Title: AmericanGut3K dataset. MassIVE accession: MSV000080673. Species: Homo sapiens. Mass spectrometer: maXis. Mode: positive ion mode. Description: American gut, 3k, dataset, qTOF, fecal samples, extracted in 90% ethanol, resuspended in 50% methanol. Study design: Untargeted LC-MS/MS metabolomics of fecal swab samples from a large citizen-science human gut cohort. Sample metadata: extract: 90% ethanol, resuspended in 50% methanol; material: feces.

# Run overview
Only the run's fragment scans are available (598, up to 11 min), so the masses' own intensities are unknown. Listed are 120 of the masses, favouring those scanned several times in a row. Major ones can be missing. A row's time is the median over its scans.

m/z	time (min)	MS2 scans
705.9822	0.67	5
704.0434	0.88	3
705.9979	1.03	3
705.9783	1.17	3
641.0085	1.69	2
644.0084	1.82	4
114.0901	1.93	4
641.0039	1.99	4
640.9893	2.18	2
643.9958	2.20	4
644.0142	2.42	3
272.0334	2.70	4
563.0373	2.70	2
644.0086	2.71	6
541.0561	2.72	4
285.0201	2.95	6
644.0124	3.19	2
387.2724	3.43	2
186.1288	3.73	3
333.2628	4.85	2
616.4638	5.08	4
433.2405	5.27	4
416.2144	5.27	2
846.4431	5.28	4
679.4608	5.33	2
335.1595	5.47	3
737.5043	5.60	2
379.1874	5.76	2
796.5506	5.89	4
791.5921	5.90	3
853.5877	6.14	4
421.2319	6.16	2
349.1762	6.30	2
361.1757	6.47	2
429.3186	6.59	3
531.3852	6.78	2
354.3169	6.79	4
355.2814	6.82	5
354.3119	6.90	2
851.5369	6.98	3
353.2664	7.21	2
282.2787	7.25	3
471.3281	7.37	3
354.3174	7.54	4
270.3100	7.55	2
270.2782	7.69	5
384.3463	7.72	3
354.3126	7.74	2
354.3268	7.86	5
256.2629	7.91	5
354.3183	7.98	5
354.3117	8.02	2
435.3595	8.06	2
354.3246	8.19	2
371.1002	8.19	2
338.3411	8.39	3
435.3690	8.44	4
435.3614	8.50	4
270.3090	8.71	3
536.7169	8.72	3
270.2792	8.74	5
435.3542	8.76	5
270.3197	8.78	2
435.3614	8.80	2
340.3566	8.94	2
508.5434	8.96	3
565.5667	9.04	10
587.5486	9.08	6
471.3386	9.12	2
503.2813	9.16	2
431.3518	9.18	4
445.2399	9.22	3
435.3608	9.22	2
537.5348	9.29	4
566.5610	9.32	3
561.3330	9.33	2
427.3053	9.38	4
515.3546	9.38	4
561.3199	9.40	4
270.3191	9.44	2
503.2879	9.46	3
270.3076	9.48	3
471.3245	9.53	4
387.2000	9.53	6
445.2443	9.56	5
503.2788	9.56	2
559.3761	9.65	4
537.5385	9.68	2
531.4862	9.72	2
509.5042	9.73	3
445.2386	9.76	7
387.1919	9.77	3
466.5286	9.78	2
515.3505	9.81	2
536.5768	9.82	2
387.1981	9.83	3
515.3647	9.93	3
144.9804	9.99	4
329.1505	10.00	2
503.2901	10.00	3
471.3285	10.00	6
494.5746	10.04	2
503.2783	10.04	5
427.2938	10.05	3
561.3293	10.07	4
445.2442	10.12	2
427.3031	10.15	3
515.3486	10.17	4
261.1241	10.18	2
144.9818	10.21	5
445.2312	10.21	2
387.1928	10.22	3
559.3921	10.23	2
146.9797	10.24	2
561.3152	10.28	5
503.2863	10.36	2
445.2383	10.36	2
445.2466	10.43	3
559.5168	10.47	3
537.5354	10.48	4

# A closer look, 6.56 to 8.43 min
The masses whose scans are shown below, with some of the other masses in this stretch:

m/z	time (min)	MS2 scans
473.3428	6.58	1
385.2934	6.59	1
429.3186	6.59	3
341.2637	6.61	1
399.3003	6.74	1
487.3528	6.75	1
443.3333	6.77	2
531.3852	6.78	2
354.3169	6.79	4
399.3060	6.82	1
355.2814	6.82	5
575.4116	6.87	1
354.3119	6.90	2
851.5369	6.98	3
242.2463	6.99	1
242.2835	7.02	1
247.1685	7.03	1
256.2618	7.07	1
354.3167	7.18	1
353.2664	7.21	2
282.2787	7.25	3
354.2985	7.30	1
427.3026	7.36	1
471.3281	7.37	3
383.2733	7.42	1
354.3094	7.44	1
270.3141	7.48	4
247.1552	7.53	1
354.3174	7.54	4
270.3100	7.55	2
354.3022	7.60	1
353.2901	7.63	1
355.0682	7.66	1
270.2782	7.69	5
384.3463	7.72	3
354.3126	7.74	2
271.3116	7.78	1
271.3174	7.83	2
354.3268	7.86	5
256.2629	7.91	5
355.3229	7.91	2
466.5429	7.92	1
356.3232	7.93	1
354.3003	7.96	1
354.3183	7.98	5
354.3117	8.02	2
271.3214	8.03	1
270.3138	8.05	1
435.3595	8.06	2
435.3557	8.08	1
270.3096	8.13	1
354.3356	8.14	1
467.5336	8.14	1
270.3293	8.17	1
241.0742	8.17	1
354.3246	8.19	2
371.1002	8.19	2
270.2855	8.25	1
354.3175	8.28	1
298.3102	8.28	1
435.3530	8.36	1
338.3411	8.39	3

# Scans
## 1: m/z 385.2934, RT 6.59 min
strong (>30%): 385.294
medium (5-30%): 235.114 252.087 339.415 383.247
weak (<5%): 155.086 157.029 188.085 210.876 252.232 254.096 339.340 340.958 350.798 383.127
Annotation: Tentative composition C22H41O5+. A better scan would help confirm this.

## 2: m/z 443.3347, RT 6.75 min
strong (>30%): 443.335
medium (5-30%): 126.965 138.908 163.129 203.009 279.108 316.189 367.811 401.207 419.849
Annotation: Tentative composition C23H48NaO6+. Another ion of the same compound would help confirm this.

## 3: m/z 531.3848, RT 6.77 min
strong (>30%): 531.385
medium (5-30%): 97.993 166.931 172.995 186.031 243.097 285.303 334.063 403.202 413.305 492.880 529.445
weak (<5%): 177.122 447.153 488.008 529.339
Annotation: Tentative composition C27H56NaO8+. Another ion of the same compound would help confirm this.

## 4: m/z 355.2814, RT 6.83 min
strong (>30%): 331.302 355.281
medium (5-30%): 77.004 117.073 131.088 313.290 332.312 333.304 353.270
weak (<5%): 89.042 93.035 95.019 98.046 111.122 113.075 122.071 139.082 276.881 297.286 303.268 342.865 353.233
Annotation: Tentative composition C19H40NaO4+. Another ion of the same compound would help confirm this.

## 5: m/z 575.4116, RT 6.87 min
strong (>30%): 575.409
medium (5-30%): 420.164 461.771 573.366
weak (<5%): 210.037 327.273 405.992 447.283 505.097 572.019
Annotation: Tentative composition C29H60NaO9+. Another ion of the same compound would help confirm this.

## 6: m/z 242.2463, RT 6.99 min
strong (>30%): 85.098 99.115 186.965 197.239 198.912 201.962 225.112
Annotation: Tentative composition C15H32NO+. A better scan would help confirm this.

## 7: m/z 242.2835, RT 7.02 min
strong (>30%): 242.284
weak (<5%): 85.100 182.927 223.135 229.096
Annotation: Ion formula C16H36N+; adduct and structure open. A better scan would help confirm this.

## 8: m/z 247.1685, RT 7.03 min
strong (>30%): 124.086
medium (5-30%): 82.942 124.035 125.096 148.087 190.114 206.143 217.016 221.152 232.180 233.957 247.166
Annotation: Tentative composition C16H23O2+. A better scan would help confirm this. Some main peaks are unassigned, so the spectrum may be mixed.

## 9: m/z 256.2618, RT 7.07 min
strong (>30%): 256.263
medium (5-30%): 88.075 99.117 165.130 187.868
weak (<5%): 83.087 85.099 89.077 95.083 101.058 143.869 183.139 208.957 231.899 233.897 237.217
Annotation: Ion formula C16H34NO+; adduct and structure open. A better scan would help confirm this.

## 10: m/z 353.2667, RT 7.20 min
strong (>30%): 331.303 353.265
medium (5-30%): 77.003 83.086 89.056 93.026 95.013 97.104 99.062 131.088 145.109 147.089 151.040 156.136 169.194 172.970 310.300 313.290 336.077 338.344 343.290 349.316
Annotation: Tentative composition C19H38NaO4+. Another ion of the same compound would help confirm this. Some main peaks are unassigned, so the spectrum may be mixed.

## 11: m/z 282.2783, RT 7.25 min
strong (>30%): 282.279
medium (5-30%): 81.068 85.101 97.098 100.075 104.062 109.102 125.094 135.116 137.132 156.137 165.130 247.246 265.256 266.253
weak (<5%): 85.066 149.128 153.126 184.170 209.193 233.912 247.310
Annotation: Ion formula C18H36NO+; adduct and structure open.

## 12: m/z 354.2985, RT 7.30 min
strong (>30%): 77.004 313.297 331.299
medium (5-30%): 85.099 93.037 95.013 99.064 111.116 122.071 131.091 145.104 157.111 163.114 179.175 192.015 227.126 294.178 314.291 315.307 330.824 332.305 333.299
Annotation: Tentative composition C21H40NO3+. A better scan would help confirm this.

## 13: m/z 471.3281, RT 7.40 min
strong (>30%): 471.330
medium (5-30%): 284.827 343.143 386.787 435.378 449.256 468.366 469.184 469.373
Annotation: Tentative composition C24H48NaO7+. Another ion of the same compound would help confirm this.

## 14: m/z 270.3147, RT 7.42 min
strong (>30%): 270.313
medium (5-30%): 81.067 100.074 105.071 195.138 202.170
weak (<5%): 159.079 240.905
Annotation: Tentative composition C18H40N+.

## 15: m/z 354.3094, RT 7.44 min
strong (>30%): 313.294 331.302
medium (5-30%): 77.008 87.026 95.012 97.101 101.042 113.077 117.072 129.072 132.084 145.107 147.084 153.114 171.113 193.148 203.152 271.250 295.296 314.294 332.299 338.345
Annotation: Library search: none. Formula: undetermined. Low-mass fragments fit 145.107 C5H13N4O+, 97.101 C7H13+, 95.012 C5H3O2+.

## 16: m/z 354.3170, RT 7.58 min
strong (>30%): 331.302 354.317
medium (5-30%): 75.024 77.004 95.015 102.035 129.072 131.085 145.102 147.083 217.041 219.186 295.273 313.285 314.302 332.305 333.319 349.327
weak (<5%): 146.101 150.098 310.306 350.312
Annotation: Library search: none. Formula: undetermined. Low-mass fragments fit 145.102 C11H13+, 131.085 C10H11+.

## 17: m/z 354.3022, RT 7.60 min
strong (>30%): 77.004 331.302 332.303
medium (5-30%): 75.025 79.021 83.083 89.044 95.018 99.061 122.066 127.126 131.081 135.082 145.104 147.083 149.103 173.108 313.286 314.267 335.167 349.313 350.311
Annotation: Tentative composition C21H40NO3+. A better scan would help confirm this. Some main peaks are unassigned, so the spectrum may be mixed.

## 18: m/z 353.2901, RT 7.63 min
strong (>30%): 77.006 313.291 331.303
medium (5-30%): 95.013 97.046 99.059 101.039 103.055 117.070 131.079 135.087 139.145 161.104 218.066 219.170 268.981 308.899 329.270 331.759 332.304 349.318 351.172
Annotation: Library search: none. Formula: undetermined. Low-mass fragments fit 117.070 C9H9+, 101.039 C8H5+, 95.013 C5H3O2+.

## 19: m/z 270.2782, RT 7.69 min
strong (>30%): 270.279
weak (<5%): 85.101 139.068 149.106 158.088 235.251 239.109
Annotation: Tentative composition C17H36NO+.

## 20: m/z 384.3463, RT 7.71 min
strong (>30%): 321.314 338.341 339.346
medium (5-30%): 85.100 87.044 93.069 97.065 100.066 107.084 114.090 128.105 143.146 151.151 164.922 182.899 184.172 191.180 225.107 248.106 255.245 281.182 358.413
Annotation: Tentative composition C23H46NO3+. A better scan would help confirm this.

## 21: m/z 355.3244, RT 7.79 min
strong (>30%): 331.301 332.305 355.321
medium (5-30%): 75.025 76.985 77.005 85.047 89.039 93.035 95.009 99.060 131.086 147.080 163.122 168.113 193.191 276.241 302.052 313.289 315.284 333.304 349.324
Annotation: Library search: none. Formula: undetermined. Low-mass fragments fit 131.086 C10H11+, 89.039 C7H5+.

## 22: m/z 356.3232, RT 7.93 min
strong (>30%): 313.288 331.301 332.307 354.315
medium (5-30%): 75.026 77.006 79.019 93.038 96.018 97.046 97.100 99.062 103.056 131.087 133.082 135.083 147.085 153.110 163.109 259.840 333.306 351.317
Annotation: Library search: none. Formula: undetermined. Low-mass fragments fit 97.100 C7H13+, 96.018 C3H2N3O+, 79.019 C5H3O+.

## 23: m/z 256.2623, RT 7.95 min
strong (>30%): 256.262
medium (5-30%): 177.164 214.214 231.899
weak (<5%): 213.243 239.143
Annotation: Tentative composition C16H34NO+. A better scan would help confirm this.

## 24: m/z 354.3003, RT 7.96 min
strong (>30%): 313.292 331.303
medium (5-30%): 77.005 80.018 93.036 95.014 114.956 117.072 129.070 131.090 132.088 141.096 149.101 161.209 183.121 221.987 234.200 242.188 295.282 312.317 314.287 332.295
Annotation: Tentative composition C21H40NO3+. Some main peaks are unassigned, so the spectrum may be mixed.

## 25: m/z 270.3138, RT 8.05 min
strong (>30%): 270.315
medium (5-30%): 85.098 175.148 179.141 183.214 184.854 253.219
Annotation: Tentative composition C18H40N+. A better scan would help confirm this.

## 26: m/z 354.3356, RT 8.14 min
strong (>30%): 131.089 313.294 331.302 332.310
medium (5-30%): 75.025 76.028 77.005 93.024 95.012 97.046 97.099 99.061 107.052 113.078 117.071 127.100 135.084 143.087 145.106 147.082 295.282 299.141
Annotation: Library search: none. Formula: undetermined. Low-mass fragments fit 95.012 C5H3O2+.

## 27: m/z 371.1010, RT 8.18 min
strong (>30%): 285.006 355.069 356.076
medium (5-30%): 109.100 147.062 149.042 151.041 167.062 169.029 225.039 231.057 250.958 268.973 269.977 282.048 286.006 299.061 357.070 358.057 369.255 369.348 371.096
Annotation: Reads as siloxane background ion.

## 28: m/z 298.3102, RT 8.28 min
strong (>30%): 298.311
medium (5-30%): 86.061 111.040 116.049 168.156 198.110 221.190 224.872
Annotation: Tentative composition C19H40NO+.

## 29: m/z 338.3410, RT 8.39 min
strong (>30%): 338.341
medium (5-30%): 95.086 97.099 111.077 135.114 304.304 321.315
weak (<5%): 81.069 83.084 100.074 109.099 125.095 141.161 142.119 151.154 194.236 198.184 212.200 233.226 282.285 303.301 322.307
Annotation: Probably FA 22:1 amide, C22H43NO, as [M+H]+.

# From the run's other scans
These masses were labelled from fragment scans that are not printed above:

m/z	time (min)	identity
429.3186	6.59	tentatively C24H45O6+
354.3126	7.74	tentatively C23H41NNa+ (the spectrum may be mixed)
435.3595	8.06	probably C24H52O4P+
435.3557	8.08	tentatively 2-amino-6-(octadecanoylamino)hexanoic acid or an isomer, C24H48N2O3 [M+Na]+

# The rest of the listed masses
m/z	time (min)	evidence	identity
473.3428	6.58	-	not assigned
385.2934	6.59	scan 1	tentatively C22H41O5+
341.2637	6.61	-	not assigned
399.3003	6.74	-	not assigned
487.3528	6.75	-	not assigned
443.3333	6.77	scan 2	tentatively C23H48NaO6+
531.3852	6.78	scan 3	tentatively C27H56NaO8+
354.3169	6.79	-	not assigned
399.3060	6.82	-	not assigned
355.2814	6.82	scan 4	tentatively C19H40NaO4+
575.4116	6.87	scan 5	tentatively C29H60NaO9+
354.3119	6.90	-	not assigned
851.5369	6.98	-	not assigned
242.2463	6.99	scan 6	tentatively C15H32NO+
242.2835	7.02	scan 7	probably C16H36N+
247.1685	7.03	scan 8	tentatively C16H23O2+ (the spectrum may be mixed)
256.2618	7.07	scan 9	probably C16H34NO+
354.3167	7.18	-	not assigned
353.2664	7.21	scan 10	tentatively C19H38NaO4+ (the spectrum may be mixed)
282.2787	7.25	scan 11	probably C18H36NO+
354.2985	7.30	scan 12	tentatively C21H40NO3+
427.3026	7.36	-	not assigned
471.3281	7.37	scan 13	tentatively C24H48NaO7+
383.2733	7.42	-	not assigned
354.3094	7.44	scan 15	not assigned
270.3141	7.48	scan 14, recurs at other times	tentatively C18H40N+ (perhaps background, or a peak's tail)
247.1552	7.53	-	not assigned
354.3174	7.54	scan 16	not assigned
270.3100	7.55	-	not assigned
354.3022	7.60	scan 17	tentatively C21H40NO3+ (the spectrum may be mixed)
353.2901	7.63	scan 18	not assigned
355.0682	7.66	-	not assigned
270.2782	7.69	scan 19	tentatively C17H36NO+
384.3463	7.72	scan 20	tentatively C23H46NO3+
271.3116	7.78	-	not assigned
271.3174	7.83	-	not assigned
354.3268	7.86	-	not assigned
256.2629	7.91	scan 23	tentatively C16H34NO+
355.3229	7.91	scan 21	not assigned
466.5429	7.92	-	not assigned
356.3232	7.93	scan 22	not assigned
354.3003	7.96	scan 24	tentatively C21H40NO3+ (the spectrum may be mixed)
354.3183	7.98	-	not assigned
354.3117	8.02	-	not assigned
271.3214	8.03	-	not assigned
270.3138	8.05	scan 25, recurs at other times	tentatively C18H40N+ (perhaps background, or a peak's tail)
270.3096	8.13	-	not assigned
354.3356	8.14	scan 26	not assigned
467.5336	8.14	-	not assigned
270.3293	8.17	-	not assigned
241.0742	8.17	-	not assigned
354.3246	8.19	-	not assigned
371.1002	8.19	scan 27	probably a siloxane background ion
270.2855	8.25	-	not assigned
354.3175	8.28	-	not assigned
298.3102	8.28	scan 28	tentatively C19H40NO+
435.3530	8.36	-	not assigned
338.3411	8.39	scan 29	likely FA 22:1 amide, C22H43NO [M+H]+, usually a lab contaminant